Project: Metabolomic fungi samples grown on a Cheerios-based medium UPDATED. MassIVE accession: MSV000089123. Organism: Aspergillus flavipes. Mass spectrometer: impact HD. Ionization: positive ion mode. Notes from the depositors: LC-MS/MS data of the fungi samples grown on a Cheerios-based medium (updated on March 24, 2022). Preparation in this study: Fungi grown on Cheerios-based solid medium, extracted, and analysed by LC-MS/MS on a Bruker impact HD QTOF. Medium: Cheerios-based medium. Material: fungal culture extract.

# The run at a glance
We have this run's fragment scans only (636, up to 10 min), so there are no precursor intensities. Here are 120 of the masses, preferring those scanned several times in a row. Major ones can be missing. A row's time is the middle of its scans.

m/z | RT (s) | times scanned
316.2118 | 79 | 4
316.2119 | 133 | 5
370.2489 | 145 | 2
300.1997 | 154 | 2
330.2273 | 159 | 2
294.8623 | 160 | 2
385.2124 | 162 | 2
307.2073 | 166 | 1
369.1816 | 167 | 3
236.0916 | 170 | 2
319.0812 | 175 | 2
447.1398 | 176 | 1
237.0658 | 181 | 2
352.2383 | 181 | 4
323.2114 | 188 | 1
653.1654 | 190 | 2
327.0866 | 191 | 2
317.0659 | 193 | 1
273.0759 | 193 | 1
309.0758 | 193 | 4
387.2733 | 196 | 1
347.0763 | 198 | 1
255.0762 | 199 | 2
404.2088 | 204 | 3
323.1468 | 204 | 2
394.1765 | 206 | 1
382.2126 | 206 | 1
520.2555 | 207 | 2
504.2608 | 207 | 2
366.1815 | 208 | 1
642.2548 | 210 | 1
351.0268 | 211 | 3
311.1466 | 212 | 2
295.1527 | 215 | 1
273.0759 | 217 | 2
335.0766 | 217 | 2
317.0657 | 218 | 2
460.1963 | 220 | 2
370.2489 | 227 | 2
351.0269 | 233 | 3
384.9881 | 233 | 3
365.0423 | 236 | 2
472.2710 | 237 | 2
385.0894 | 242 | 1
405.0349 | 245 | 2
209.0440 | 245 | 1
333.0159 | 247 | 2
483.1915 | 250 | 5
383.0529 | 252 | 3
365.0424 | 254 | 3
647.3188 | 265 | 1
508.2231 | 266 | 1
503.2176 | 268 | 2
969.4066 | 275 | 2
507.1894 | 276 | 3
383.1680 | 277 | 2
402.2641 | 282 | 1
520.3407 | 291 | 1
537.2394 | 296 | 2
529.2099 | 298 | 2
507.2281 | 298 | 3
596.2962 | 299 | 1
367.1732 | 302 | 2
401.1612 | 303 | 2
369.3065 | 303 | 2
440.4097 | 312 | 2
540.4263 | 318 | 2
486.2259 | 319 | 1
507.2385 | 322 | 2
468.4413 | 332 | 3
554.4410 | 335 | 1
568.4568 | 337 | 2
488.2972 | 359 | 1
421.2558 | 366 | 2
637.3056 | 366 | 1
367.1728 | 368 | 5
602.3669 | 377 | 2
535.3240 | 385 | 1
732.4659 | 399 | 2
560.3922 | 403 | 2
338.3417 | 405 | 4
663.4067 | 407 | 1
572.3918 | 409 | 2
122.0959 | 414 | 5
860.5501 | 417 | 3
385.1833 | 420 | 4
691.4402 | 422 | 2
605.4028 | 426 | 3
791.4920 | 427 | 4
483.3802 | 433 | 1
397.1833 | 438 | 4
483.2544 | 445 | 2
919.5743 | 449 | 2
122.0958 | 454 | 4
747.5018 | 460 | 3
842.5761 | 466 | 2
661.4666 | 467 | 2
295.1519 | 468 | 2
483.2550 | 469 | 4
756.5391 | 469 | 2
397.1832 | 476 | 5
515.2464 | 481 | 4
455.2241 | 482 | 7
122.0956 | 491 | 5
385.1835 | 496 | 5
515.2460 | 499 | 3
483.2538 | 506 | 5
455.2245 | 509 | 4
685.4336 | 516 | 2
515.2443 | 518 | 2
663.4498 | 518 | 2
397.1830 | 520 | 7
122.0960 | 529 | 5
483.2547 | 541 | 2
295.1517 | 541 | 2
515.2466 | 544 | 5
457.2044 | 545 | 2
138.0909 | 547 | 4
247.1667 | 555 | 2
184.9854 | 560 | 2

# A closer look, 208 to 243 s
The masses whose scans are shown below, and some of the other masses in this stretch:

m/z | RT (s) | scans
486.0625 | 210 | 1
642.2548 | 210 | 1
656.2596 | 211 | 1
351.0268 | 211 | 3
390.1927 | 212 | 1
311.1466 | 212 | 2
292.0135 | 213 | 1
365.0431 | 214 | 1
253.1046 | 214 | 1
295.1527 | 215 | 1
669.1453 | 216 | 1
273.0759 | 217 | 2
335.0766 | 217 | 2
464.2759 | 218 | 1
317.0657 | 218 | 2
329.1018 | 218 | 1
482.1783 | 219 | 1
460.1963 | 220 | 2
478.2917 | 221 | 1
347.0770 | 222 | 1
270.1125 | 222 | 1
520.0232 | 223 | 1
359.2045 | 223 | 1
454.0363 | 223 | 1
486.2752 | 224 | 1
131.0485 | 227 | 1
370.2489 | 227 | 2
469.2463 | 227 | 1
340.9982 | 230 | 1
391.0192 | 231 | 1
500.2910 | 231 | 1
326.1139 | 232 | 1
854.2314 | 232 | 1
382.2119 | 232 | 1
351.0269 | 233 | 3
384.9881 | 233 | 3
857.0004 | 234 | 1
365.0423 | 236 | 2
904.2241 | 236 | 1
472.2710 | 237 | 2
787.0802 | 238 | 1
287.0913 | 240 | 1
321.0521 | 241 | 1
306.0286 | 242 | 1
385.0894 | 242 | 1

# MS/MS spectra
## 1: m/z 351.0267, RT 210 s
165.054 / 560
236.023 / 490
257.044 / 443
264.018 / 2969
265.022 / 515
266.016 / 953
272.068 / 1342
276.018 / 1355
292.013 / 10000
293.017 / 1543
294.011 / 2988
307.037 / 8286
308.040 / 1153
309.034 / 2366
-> Ion formula probably C16H12ClO7+.
Peak formulas, by exact mass: 307.037 = C15H12ClO5+; 292.013 = C14H9ClO5+•; 276.018 = C14H9ClO4+•; 272.068 = C15H12O5+•; 264.018 = C13H9ClO4+•; 257.044 = C14H9O5+; 165.054 = C9H9O3+

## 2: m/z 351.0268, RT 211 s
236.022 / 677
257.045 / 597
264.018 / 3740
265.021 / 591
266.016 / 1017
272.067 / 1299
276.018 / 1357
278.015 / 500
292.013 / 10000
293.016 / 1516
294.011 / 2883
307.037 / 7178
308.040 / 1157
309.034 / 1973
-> Ion formula probably C16H12ClO7+.
Peak formulas, by exact mass: 292.013 = C14H9ClO5+•; 276.018 = C14H9ClO4+•; 272.067 = C15H12O5+•; 264.018 = C13H9ClO4+•; 257.045 = C14H9O5+

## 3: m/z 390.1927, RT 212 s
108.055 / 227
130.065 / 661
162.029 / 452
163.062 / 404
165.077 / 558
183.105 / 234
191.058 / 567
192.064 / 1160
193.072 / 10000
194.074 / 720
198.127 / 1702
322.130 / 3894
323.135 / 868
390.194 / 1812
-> Neutral formula C22H23N5O2 ([M+H]+); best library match Roquefortine C, SMILES C1(=Cc2cnc[nH]2)N=C(O)C2CC3(C(C)(C)C=C)c4ccccc4NC3N2C1=O.
Peak formulas, by exact mass: 390.194 = C22H24N5O2+ (precursor); 198.127 = C14H16N+; 193.072 = C8H9N4O2+; 192.064 = C8H8N4O2+•; 165.077 = C7H9N4O+; 163.062 = C7H7N4O+; 162.029 = C7H4N3O2+; 130.065 = C9H8N+; 108.055 = C5H6N3+

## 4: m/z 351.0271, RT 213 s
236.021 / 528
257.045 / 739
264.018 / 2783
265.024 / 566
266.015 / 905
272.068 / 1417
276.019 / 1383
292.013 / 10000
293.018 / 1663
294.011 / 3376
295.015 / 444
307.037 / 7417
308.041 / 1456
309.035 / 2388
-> Ion formula probably C16H12ClO7+.
Peak formulas, by exact mass: 307.037 = C15H12ClO5+; 292.013 = C14H9ClO5+•; 272.068 = C15H12O5+•; 264.018 = C13H9ClO4+•

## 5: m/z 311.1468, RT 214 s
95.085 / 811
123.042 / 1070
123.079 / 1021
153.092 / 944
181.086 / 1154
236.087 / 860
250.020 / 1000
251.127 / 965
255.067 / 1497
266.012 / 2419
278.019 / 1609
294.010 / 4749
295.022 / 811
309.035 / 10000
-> Ion formula probably C14H24NaO6+. This spectrum alone may not be enough to confirm it. Much of the strong signal is not assigned to this ion.

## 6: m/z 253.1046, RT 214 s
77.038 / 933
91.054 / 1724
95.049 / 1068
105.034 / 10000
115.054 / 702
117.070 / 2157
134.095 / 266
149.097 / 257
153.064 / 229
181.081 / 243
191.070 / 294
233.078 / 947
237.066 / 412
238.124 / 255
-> By mass alone: 115.054 C9H7+, 91.054 C7H7+, 77.038 C6H5+. Possible markers: 91.054 (benzyl or tropylium). No formula scored well. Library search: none.

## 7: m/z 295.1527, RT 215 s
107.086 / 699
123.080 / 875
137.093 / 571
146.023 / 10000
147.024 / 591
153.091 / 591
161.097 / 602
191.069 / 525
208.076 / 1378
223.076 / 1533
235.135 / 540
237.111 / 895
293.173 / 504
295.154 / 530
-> By mass alone: 153.091 C9H13O2+, 123.080 C8H11O+. No formula scored well. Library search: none.

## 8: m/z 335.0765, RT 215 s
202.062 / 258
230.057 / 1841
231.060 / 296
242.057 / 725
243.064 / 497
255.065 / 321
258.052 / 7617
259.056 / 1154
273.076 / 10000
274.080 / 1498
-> Tentatively COc1cc(O)cc(C(=O)O)c1Oc1cc(C)cc(O)c1C(=O)O or a related isomer (C16H14O8, [M+H]+).
Possible structures for C16H14O8 [M+H]+ (probability): COc1cc(O)cc(C(=O)O)c1Oc1cc(C)cc(O)c1C(=O)O 0.24; Barceloneic acid B, COc1cc(O)c(Oc2cc(C)cc(O)c2C(=O)O)c(C(=O)O)c1 0.10; something else 0.66
Peak formulas, by exact mass: 273.076 = C15H13O5+; 258.052 = C14H10O5+•; 243.064 = C14H11O4+; 230.057 = C13H10O4+•

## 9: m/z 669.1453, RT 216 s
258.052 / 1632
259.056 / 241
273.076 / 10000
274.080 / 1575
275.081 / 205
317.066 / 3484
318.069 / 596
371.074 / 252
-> Comes out with scan 8, and the two masses fit one molecule, C16H14O8, as [M+H]+ there and [2M+H]+ here. The ion is then C32H29O16+.
Peak formulas, by exact mass: 273.076 = C15H13O5+; 258.052 = C14H10O5+•

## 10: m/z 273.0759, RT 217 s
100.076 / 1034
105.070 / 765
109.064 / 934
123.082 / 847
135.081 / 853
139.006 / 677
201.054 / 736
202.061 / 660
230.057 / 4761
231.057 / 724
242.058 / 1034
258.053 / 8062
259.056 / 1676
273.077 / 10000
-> Ion formula C15H13O5+; adduct and structure open. Possibly formed in the source.

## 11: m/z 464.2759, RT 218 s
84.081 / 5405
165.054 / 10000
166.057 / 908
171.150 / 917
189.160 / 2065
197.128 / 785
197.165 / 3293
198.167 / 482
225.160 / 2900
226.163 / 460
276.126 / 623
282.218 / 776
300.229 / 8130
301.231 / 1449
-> Ion formula probably C24H38N3O6+.
Peak formulas, by exact mass: 282.218 = C15H28N3O2+; 225.160 = C12H21N2O2+; 197.165 = C11H21N2O+; 197.128 = C10H17N2O2+; 189.160 = C9H21N2O2+; 171.150 = C9H19N2O+; 165.054 = C9H9O3+; 84.081 = C5H10N+

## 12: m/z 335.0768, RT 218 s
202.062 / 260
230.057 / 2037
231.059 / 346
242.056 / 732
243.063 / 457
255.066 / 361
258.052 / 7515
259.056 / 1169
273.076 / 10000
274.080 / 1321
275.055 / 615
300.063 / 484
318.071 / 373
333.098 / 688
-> Tentatively COc1cc(O)cc(C(=O)O)c1Oc1cc(C)cc(O)c1C(=O)O or a related isomer (C16H14O8, [M+H]+).
Possible structures for C16H14O8 [M+H]+ (probability): COc1cc(O)cc(C(=O)O)c1Oc1cc(C)cc(O)c1C(=O)O 0.24; Barceloneic acid B, COc1cc(O)c(Oc2cc(C)cc(O)c2C(=O)O)c(C(=O)O)c1 0.10; something else 0.66
Peak formulas, by exact mass: 275.055 = C14H11O6+; 273.076 = C15H13O5+; 258.052 = C14H10O5+•; 230.057 = C13H10O4+•

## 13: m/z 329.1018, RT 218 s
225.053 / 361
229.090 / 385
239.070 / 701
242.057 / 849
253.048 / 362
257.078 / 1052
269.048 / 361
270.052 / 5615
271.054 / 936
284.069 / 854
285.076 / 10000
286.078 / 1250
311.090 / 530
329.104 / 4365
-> C18H17O6+; most likely C18H16O6 as [M+H]+. No structure assigned.
Possible structures for C18H16O6 [M+H]+ (probability): Penipurdin A, COc1cc(O)cc2c1C(=O)c1c(O)cc(CC(C)O)cc1C2=O 0.28; COc1cc(CC(C)O)cc2c1C(=O)c1c(O)cc(O)cc1C2=O 0.05; something else 0.67
Peak formulas, by exact mass: 329.104 = C18H17O6+ (precursor); 311.090 = C18H15O5+; 285.076 = C16H13O5+; 270.052 = C15H10O5+•; 239.070 = C15H11O3+

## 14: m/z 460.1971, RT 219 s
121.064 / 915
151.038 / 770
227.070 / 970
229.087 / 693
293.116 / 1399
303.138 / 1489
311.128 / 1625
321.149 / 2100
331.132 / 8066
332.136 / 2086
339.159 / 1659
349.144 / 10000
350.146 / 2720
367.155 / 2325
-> Ion formula probably C24H30NO8+.
Peak formulas, by exact mass: 349.144 = C22H21O4+; 331.132 = C22H19O3+; 321.149 = C21H21O3+; 311.128 = C19H19O4+; 303.138 = C21H19O2+; 293.116 = C19H17O3+; 227.070 = C14H11O3+; 151.038 = C8H7O3+; 121.064 = C8H9O+

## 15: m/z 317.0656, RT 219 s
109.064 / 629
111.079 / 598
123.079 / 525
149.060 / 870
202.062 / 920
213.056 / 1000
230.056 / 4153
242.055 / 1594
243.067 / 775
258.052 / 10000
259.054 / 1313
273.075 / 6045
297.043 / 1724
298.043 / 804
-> Elutes with scan 8, and the two masses fit one molecule, C16H14O8, as [M+H]+ there and [M+H-H2O]+ here. So this ion is probably C16H13O7+.
Peak formulas, by exact mass: 273.075 = C15H13O5+; 258.052 = C14H10O5+•; 230.056 = C13H10O4+•; 149.060 = C9H9O2+

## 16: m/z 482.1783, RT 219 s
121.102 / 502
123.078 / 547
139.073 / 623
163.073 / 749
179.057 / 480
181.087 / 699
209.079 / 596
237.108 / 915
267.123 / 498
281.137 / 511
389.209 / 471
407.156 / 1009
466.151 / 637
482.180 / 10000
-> Ion formula probably C24H29NNaO8+. Another ion of the same compound would help confirm this.

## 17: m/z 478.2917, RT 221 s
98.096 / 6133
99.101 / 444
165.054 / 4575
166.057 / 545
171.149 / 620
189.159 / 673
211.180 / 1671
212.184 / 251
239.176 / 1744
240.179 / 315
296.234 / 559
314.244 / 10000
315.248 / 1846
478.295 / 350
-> C25H40N3O6+; most likely C25H39N3O6 as [M+H]+. No structure assigned.
Peak formulas, by exact mass: 478.295 = C25H40N3O6+ (precursor); 239.176 = C13H23N2O2+; 211.180 = C12H23N2O+; 189.159 = C9H21N2O2+; 171.149 = C9H19N2O+; 165.054 = C9H9O3+; 98.096 = C6H12N+

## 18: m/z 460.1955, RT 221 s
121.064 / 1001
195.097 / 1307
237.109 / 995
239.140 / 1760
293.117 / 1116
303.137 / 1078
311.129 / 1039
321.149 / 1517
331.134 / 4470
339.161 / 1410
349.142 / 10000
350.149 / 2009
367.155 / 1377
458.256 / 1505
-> Ion formula probably C24H30NO8+. A better scan would help confirm this.

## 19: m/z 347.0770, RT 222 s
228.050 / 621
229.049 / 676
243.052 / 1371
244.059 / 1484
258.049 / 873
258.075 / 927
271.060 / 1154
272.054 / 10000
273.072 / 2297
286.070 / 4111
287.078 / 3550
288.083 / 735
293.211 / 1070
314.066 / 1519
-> Ion formula probably C17H15O8+. A better scan would help confirm this.

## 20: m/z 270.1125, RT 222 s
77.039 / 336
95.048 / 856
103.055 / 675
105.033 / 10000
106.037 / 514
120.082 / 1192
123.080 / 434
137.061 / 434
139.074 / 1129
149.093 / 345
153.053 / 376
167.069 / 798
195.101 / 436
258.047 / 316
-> Ranked ion formulas (unconfirmed): C16H16NO3+ 0.24. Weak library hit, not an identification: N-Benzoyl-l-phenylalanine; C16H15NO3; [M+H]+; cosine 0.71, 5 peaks.

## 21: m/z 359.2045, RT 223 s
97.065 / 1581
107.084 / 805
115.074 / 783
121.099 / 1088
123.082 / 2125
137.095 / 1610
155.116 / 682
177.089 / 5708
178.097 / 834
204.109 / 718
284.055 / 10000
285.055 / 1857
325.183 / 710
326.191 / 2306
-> Ion formula probably C14H27N6O5+. A better scan would help confirm this. Much of the strong signal is not assigned to this ion.

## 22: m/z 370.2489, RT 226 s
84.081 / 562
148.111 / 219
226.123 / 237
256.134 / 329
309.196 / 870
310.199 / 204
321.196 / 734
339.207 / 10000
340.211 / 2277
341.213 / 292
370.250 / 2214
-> C22H32N3O2+; most likely C22H31N3O2 as [M+H]+. No structure assigned.

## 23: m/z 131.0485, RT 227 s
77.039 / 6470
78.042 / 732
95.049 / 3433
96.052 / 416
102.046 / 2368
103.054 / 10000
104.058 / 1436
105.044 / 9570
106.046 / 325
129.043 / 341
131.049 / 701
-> Precursor loses CO to 103.054. By mass alone: 103.054 C8H7+. No formula scored well. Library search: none.

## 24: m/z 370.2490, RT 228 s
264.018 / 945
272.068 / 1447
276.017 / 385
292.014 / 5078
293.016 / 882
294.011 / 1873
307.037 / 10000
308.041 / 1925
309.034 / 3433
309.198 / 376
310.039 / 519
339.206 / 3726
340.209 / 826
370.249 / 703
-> Ion formula C22H32N3O2+; adduct and structure open. A better scan would help confirm this. Much of the strong signal is not assigned to this ion.

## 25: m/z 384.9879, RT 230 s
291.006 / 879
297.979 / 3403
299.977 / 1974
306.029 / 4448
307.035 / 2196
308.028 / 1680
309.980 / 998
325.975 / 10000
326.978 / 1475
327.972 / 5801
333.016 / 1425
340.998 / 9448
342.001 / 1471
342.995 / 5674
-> Ion formula probably C16H11Cl2O7+.

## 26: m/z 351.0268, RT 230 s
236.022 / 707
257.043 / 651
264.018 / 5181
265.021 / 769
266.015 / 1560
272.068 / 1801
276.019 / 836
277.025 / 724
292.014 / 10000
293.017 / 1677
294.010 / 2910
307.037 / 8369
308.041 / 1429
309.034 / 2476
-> Ion formula probably C16H12ClO7+.

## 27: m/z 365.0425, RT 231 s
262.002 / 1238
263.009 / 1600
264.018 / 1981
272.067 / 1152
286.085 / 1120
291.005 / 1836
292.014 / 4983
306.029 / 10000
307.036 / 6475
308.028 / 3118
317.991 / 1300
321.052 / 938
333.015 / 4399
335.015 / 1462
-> Ion formula probably C17H14ClO7+.
Peak formulas, by exact mass: 333.015 = C16H10ClO6+; 321.052 = C16H14ClO5+; 317.991 = C15H7ClO6+•; 307.036 = C15H12ClO5+; 292.014 = C14H9ClO5+•; 291.005 = C14H8ClO5+; 272.067 = C15H12O5+•; 264.018 = C13H9ClO4+•; 263.009 = C13H8ClO4+; 262.002 = C13H7ClO4+•

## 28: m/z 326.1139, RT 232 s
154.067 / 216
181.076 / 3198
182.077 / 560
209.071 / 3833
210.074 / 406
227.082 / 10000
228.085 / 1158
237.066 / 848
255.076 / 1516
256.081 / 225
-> C17H16N3O4+; most likely C17H15N3O4 as [M+H]+. No structure assigned.
Peak formulas, by exact mass: 255.076 = C14H11N2O3+; 237.066 = C14H9N2O2+; 227.082 = C13H11N2O2+; 209.071 = C13H9N2O+; 181.076 = C12H9N2+

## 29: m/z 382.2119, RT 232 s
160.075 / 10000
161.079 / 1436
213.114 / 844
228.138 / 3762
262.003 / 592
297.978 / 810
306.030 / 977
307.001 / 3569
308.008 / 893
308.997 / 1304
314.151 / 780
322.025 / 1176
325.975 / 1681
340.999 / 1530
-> C22H28N3O3+; most likely C22H27N3O3 as [M+H]+. No structure assigned.
Possible structures for C22H27N3O3 [M+H]+ (probability): tryprostatin A, COc1ccc2c(CC3N=C(O)C4CCCN4C3=O)c(CC=C(C)C)[nH]c2c1 0.39; something else 0.61
Peak formulas, by exact mass: 228.138 = C15H18NO+; 160.075 = C10H10NO+

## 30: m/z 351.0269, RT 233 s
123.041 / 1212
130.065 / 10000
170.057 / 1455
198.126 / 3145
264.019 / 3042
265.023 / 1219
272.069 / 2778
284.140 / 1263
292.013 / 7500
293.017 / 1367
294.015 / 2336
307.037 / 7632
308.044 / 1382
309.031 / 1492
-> Ion formula probably C16H12ClO7+.

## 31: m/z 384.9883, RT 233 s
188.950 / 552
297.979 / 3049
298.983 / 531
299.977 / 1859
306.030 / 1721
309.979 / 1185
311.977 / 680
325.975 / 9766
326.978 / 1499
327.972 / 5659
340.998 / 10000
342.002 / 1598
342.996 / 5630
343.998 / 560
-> Ion formula probably C16H11Cl2O7+.

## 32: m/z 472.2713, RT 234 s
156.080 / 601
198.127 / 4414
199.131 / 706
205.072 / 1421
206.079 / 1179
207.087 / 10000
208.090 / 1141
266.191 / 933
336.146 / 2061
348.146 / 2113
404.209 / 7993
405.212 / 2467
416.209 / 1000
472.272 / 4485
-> C28H34N5O2+; most likely C28H33N5O2 as [M+H]+. No structure assigned. Likely class: Indoles and derivatives.
Peak formulas, by exact mass: 472.272 = C28H34N5O2+ (precursor); 266.191 = C19H24N+; 207.087 = C9H11N4O2+; 206.079 = C9H10N4O2+•; 205.072 = C9H9N4O2+; 198.127 = C14H16N+; 156.080 = C11H10N+

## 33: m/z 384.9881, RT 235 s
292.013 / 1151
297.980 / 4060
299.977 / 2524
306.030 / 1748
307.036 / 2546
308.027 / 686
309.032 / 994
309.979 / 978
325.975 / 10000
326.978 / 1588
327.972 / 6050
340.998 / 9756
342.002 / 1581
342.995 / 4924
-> Ion formula probably C16H11Cl2O7+.

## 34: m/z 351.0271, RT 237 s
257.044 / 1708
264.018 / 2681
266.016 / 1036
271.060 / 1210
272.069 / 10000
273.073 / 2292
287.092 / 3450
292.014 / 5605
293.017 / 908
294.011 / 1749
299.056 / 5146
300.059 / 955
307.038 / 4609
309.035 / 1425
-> Ion formula probably C16H12ClO7+.

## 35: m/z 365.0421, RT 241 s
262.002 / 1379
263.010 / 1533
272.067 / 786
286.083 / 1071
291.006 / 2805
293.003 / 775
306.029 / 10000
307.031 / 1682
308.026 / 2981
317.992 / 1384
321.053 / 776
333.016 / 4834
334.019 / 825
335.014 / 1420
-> C17H14ClO7+; most likely C17H13ClO7 as [M+H]+. No structure assigned.
Possible structures for C17H13ClO7 [M+H]+ (probability): COC(=O)C1=CC(=O)C=C(OC)C12Oc1c(Cl)c(C)cc(O)c1C2=O 0.10; COC(=O)C1=CC(=O)C=C(OC)C12Oc1cc(C)c(Cl)c(O)c1C2=O 0.06; something else 0.84
Peak formulas, by exact mass: 333.016 = C16H10ClO6+; 317.992 = C15H7ClO6+•; 306.029 = C15H11ClO5+•; 291.006 = C14H8ClO5+; 286.083 = C16H14O5+•; 263.010 = C13H8ClO4+; 262.002 = C13H7ClO4+•

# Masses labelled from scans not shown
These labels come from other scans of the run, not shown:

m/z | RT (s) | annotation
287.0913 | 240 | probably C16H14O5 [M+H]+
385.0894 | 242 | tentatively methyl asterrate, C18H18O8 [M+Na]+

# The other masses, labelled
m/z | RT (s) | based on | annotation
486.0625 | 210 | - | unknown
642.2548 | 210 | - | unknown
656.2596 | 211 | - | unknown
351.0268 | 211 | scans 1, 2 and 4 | tentatively C16H12ClO7+
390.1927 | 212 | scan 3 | putatively Roquefortine C, C22H23N5O2 [M+H]+
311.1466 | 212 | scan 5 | tentatively C14H24NaO6+ (the spectrum may be mixed)
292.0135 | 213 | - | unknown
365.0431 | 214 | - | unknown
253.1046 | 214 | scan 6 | unknown
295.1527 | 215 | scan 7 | unknown
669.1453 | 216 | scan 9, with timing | probably [2M+H]+ of the molecule that gives 335.0766 (tentatively COc1cc(O)cc(C(=O)O)c1Oc1cc(C)cc(O)c1C(=O)O or an isomer)
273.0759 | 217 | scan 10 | probably C15H13O5+
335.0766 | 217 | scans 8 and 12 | tentatively COc1cc(O)cc(C(=O)O)c1Oc1cc(C)cc(O)c1C(=O)O or an isomer, C16H14O8 [M+H]+
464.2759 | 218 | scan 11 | tentatively C24H38N3O6+
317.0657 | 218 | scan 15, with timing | probably [M+H-H2O]+ of the molecule that gives 335.0766 (tentatively COc1cc(O)cc(C(=O)O)c1Oc1cc(C)cc(O)c1C(=O)O or an isomer)
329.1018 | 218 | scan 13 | probably C18H16O6 [M+H]+
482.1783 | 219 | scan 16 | tentatively C24H29NNaO8+
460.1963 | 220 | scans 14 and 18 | tentatively C24H30NO8+
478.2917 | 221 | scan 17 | probably C25H39N3O6 [M+H]+
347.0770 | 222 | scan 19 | tentatively C17H15O8+
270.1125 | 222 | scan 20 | unknown
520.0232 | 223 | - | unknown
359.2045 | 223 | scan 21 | tentatively C14H27N6O5+ (the spectrum may be mixed)
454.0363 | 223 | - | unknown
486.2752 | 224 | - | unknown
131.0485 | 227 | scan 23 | unknown
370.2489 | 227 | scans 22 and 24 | probably C22H31N3O2 [M+H]+
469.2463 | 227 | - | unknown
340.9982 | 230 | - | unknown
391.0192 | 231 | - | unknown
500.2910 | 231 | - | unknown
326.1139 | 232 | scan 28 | probably C17H15N3O4 [M+H]+
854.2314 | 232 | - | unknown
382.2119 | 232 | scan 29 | probably C22H27N3O3 [M+H]+
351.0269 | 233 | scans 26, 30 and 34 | tentatively C16H12ClO7+
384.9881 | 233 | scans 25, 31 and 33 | tentatively C16H11Cl2O7+
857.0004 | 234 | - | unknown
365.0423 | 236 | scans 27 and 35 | probably C17H13ClO7 [M+H]+
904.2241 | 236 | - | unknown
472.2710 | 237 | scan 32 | probably C28H33N5O2 [M+H]+
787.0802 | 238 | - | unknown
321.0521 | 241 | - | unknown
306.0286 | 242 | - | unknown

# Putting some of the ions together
- At 217 s, 3 masses probably come from one molecule, tentatively COc1cc(O)cc(C(=O)O)c1Oc1cc(C)cc(O)c1C(=O)O or an isomer (C16H14O8): 335.0766 [M+H]+, 317.0657 [M+H-H2O]+ and 669.1453 [2M+H]+.